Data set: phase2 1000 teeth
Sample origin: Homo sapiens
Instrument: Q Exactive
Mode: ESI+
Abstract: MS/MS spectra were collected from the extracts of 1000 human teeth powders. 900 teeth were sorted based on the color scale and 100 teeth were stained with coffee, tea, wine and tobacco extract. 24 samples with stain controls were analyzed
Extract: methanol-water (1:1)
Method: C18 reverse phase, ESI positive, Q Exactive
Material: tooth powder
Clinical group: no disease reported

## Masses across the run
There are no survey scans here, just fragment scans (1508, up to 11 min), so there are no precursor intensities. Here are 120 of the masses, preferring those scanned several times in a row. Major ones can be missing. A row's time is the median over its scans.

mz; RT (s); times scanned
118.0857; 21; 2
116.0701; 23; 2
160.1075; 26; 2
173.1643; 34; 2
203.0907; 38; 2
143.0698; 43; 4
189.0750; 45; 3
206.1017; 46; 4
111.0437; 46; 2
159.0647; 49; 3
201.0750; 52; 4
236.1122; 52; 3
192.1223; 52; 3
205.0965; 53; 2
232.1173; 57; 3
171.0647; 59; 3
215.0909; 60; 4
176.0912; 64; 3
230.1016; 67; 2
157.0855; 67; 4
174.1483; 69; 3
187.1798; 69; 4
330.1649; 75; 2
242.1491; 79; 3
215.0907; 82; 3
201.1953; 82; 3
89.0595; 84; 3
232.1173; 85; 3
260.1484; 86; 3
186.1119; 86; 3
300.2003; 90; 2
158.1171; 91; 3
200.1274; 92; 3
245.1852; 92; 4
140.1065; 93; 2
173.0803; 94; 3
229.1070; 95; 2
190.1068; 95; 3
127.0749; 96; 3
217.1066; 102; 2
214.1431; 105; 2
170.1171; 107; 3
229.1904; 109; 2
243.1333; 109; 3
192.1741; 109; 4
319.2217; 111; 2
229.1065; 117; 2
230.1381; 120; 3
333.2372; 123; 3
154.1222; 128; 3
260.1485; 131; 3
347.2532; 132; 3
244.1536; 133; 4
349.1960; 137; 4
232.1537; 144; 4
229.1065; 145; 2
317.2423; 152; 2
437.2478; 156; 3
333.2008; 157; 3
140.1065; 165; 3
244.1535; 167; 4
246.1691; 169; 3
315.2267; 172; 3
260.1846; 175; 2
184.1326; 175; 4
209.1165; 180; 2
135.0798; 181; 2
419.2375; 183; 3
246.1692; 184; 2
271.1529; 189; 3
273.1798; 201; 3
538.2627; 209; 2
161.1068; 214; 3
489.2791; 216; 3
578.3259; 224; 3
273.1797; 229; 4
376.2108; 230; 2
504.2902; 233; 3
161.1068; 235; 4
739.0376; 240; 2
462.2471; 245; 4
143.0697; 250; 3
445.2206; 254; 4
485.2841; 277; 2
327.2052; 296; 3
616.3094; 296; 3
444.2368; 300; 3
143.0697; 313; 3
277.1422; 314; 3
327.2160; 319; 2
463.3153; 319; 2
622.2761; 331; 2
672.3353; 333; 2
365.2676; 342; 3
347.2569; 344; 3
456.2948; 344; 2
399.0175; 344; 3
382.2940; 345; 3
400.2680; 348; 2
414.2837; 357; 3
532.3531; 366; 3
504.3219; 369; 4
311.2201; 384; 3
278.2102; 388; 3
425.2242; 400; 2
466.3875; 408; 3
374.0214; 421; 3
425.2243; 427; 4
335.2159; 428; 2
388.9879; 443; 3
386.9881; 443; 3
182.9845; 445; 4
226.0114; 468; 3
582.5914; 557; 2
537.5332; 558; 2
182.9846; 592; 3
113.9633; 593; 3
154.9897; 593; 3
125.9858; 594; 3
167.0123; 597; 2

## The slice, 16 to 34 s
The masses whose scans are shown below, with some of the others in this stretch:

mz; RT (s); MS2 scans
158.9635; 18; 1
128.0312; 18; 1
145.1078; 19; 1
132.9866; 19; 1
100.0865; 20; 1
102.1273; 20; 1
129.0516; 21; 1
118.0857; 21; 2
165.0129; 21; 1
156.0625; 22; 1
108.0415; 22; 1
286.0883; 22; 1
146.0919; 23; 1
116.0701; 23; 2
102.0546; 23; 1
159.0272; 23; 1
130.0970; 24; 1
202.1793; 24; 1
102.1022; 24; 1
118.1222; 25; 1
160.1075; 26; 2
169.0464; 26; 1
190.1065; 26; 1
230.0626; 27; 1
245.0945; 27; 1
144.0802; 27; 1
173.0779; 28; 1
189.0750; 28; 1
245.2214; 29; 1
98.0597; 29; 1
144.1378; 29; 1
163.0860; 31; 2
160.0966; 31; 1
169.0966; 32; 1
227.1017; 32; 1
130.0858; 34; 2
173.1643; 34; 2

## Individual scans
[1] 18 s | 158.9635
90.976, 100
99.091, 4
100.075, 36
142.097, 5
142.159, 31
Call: No annotation.

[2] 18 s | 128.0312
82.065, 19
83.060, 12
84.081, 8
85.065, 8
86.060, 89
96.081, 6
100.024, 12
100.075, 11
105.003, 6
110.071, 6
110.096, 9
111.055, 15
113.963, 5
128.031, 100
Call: Not annotated.

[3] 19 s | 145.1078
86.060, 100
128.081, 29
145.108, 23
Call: [M+H]+ of C5H12N4O, probably 4-guanidinobutanamide, NC(=O)CCCN=C(N)N. Confidence 0.86. Class: Carboxylic acids and derivatives.
Candidates for C5H12N4O [M+H]+, with the chance of each: 4-guanidinobutanamide, NC(=O)CCCN=C(N)N (86%); 4-(hydrazinylmethylideneamino)butanamide, NN=CNCCCC(N)=O (4%); not listed (10%)
Assigned peaks: 145.108 = precursor; 128.081 = C5H10N3O+; 86.060 = C4H8NO+ (piece *CCCC(N)=O)

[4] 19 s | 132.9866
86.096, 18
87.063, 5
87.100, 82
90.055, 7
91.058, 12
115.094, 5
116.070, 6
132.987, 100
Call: Unknown.

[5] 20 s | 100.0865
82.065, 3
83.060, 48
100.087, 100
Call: C4H10N3+; most likely C4H9N3 as [M+H]+. No structure assigned. Confidence 0.92.
Assigned peaks: 100.087 = precursor; 83.060 = C4H7N2+

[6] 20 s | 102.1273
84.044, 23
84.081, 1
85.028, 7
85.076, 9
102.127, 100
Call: Ion formula probably C6H16N+.

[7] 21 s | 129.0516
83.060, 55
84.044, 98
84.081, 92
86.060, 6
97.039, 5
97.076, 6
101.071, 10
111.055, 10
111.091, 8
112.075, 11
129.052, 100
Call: Low-mass fragments fit 97.039 C4H5N2O+, 84.044 C4H6NO+, 83.060 C4H7N2+.

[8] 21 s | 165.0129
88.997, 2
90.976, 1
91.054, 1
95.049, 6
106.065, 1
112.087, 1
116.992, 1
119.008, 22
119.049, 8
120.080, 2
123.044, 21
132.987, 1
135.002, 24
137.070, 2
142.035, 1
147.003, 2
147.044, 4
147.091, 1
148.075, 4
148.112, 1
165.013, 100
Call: Mass differences fit H2O to 147.003, CH2O to 135.002, CH2O2 to 119.008.

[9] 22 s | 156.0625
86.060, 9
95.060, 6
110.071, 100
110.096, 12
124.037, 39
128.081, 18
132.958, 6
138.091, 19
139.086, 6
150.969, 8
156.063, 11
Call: Ion formula probably C5H11NNaO3+. Another ion of the same compound would help confirm this.

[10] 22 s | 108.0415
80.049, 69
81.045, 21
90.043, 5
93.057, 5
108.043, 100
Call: Unknown.

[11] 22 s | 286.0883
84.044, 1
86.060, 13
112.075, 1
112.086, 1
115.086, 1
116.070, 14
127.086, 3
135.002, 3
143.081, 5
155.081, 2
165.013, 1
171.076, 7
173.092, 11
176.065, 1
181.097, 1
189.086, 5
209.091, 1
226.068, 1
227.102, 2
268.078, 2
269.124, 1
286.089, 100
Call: Composition C10H17NNaO7+; not identified further. Another ion of the same compound would help confirm this.

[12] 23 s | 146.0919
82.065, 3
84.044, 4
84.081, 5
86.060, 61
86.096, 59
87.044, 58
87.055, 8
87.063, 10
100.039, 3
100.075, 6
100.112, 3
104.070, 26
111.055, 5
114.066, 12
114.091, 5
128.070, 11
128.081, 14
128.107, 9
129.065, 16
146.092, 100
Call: [M+H]+ of C5H11N3O2; best candidate, uncertain: 4-guanidinobutanoic acid, NC(N)=NCCCC(=O)O. Confidence 0.64. Class: Carboxylic acids and derivatives.
Candidates for C5H11N3O2 [M+H]+, with the chance of each: 4-guanidinobutanoic acid, NC(N)=NCCCC(=O)O (64%); 4-(hydrazinylmethylideneamino)butanoic acid, NN=CNCCCC(=O)O (7%); not listed (29%)
Assigned peaks: 146.092 = precursor; 129.065 = C5H9N2O2+; 128.081 = C5H10N3O+; 114.066 = C4H8N3O+; 111.055 = C5H7N2O+; 104.070 = C4H10NO2+; 100.039 = C4H6NO2+; 87.055 = C3H7N2O+; 87.044 = C4H7O2+; 86.060 = C4H8NO+; 84.044 = C4H6NO+

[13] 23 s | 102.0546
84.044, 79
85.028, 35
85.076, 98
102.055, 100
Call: C4H8NO2+; most likely C4H7NO2 as [M+H]+. No structure assigned. Confidence 0.92.
Candidates, with the chance of each: 4-aminobut-2-enoic acid, NCC=CC(=O)O as [M+H]+ (8%); .gamma.-Amino-.beta.-hydroxybutyric acid, NCC(O)CC(=O)O as [M+H-H2O]+ (6%); 2-aminocyclopropane-1-carboxylic acid, NC1CC1C(=O)O as [M+H]+ (4%); not listed (82%)
Assigned peaks: 102.055 = precursor; 85.028 = C4H5O2+; 84.044 = C4H6NO+

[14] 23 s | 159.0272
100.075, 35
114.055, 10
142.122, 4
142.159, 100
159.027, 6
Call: Composition C5H4N4NaO+; not identified further. Another ion of the same compound would help confirm this. Some main peaks are unassigned, so the spectrum may be mixed.

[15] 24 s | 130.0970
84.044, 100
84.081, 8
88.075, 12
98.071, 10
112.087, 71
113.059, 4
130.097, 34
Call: Composition C5H12N3O+; not identified further. Confidence 1.00.
Candidates for C5H11N3O [M+H]+, with the chance of each: 2-hydroxypyrrolidine-1-carboximidamide, N=C(N)N1CCCC1O (6%); 4-guanidinobutanal, N=C(N)NCCCC=O (5%); not listed (89%)
Assigned peaks: 130.097 = precursor; 112.087 = C5H10N3+; 98.071 = C4H8N3+; 88.075 = C4H10NO+; 84.044 = C4H6NO+

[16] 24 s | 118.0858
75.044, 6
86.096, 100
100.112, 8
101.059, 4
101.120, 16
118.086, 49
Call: Composition C5H12NO2+; not identified further.

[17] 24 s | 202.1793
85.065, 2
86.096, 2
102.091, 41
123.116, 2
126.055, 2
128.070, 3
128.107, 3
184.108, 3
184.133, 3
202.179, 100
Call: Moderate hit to 4-Hydroxy-1-(2-hydroxyethyl)-2,2,6,6-tetramethylpiperidine, CC1(C)CC(O)CC(C)(C)N1CCO; C11H23NO2 as [M+H]+. The formula is firmer than the structure.
Assigned peaks: 202.179 = precursor; 128.107 = C7H14NO+; 123.116 = C9H15+; 102.091 = C5H12NO+; 85.065 = C5H9O+

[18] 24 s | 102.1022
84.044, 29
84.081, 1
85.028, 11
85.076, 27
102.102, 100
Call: C4H12N3+; most likely C4H11N3 as [M+H]+. No structure assigned.

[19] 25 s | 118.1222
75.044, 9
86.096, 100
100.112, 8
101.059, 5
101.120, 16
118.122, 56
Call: C6H16NO+; most likely C6H15NO as [M+H]+. No structure assigned. Confidence 0.76.
Candidates for C6H15NO [M+H]+, with the chance of each: N,N-diethylethanamine oxide, CC[N+]([O-])(CC)CC (23%); N-propylpropan-1-amine oxide, CCC[NH+]([O-])CCC (6%); not listed (71%)
Assigned peaks: 118.122 = precursor; 100.112 = C6H14N+; 86.096 = C5H12N+

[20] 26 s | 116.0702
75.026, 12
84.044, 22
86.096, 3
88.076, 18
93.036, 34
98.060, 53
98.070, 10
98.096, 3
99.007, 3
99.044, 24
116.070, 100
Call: C5H10NO2+; most likely C5H9NO2 as [M+H]+. No structure assigned. Confidence 0.78.
Assigned peaks: 116.070 = precursor; 99.044 = C5H7O2+; 98.060 = C5H8NO+; 88.076 = C4H10NO+; 84.044 = C4H6NO+

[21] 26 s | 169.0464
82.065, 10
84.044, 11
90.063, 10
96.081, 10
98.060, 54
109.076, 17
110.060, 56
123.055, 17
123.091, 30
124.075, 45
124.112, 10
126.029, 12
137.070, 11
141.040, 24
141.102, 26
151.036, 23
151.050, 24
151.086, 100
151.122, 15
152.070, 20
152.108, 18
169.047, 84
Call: Ion formula probably C6H10NaO4+. Another ion of the same compound would help confirm this.

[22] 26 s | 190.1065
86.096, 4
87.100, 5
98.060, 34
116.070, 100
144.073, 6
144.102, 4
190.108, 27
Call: Composition C8H16NO4+; not identified further. Confidence 1.00. Class: Carboxylic acids and derivatives.
Assigned peaks: 190.108 = precursor; 144.102 = C7H14NO2+; 116.070 = C5H10NO2+; 98.060 = C5H8NO+; 86.096 = C5H12N+

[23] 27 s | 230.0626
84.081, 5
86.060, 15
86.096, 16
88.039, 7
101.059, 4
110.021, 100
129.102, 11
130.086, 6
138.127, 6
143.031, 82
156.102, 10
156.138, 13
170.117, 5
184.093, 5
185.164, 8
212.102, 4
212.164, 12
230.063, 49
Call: C7H13NNaO6+; most likely C7H13NO6 as [M+Na]+. No structure assigned. Confidence 0.72.
Assigned peaks: 230.063 = precursor; 143.031 = C4H8NaO4+; 110.021 = C3H5NNaO2+; 101.059 = C5H9O2+; 88.039 = C3H6NO2+; 86.060 = C4H8NO+; 84.081 = C5H10N+

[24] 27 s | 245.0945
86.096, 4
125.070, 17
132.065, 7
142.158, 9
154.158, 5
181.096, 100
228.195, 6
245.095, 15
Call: Tentatively Cyclo(L-Pro-OMet), C[S+]([O-])CCC1NC(=O)C2CCCN2C1=O or a related isomer (C10H16N2O3S, [M+H]+). Confidence 0.60. Class: Carboxylic acids and derivatives.
Assigned peaks: 245.095 = precursor; 181.096 = C9H13N2O2+; 132.065 = C5H10NO3+; 125.070 = C6H9N2O+; 86.096 = C5H12N+

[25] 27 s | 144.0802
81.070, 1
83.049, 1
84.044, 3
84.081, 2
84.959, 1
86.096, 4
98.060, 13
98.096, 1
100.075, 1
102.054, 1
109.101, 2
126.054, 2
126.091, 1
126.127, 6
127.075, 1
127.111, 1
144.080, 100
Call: Ion formula probably C10H10N+.

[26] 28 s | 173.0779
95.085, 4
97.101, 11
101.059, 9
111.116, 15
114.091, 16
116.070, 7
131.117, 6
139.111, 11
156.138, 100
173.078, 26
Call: Composition C6H14NaO4+; not identified further. Another ion of the same compound would help confirm this. Some main peaks are unassigned, so the spectrum may be mixed.

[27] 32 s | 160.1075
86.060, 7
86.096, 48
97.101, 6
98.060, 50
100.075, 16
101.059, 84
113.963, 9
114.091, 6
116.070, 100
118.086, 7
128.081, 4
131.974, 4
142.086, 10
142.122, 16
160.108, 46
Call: C6H14N3O2+; most likely C6H13N3O2 as [M+H]+. No structure assigned. Confidence 0.96.
Candidates for C6H13N3O2 [M+H]+, with the chance of each: Guanidinobutyric acid methyl ester, COC(=O)CCCNC(=N)N (27%); delta-guanidinovaleric acid, N=C(N)NCCCCC(=O)O (4%); not listed (69%)
Assigned peaks: 160.108 = precursor; 128.081 = C5H10N3O+; 118.086 = C5H12NO2+; 116.070 = C5H10NO2+; 101.059 = C5H9O2+; 100.075 = C5H10NO+; 98.060 = C5H8NO+; 86.096 = C5H12N+; 86.060 = C4H8NO+

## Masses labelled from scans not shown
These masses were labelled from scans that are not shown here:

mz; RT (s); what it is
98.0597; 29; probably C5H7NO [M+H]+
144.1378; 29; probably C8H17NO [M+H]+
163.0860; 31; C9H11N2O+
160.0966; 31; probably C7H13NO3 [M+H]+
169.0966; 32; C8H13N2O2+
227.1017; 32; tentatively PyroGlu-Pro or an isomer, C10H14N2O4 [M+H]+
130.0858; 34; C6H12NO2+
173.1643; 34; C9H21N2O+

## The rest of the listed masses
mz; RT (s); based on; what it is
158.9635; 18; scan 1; unassigned
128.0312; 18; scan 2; unassigned
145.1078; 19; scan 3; likely 4-guanidinobutanamide, C5H12N4O [M+H]+
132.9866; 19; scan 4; unassigned
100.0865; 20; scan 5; probably C4H9N3 [M+H]+
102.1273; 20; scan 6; tentatively C6H16N+
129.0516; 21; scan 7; unassigned
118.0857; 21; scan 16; probably C5H12NO2+
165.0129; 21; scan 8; unassigned
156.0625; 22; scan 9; tentatively C5H11NNaO3+
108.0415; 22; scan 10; unassigned
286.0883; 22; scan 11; probably C10H17NNaO7+
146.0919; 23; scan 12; tentatively 4-guanidinobutanoic acid, C5H11N3O2 [M+H]+
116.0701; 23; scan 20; probably C5H9NO2 [M+H]+
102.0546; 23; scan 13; probably C4H7NO2 [M+H]+
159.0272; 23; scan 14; probably C5H4N4NaO+ (the spectrum may be mixed)
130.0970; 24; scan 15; C5H12N3O+
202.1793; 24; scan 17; tentatively 4-Hydroxy-1-(2-hydroxyethyl)-2,2,6,6-tetramethylpiperidine or an isomer, C11H23NO2 [M+H]+, usually a lab contaminant
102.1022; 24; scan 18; probably C4H11N3 [M+H]+
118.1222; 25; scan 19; probably C6H15NO [M+H]+
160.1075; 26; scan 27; probably C6H13N3O2 [M+H]+
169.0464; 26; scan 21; tentatively C6H10NaO4+
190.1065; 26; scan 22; C8H16NO4+
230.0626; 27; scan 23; probably C7H13NO6 [M+Na]+
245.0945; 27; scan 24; tentatively Cyclo(L-Pro-OMet) or an isomer, C10H16N2O3S [M+H]+
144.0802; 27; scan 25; tentatively C10H10N+
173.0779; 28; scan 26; probably C6H14NaO4+ (the spectrum may be mixed)
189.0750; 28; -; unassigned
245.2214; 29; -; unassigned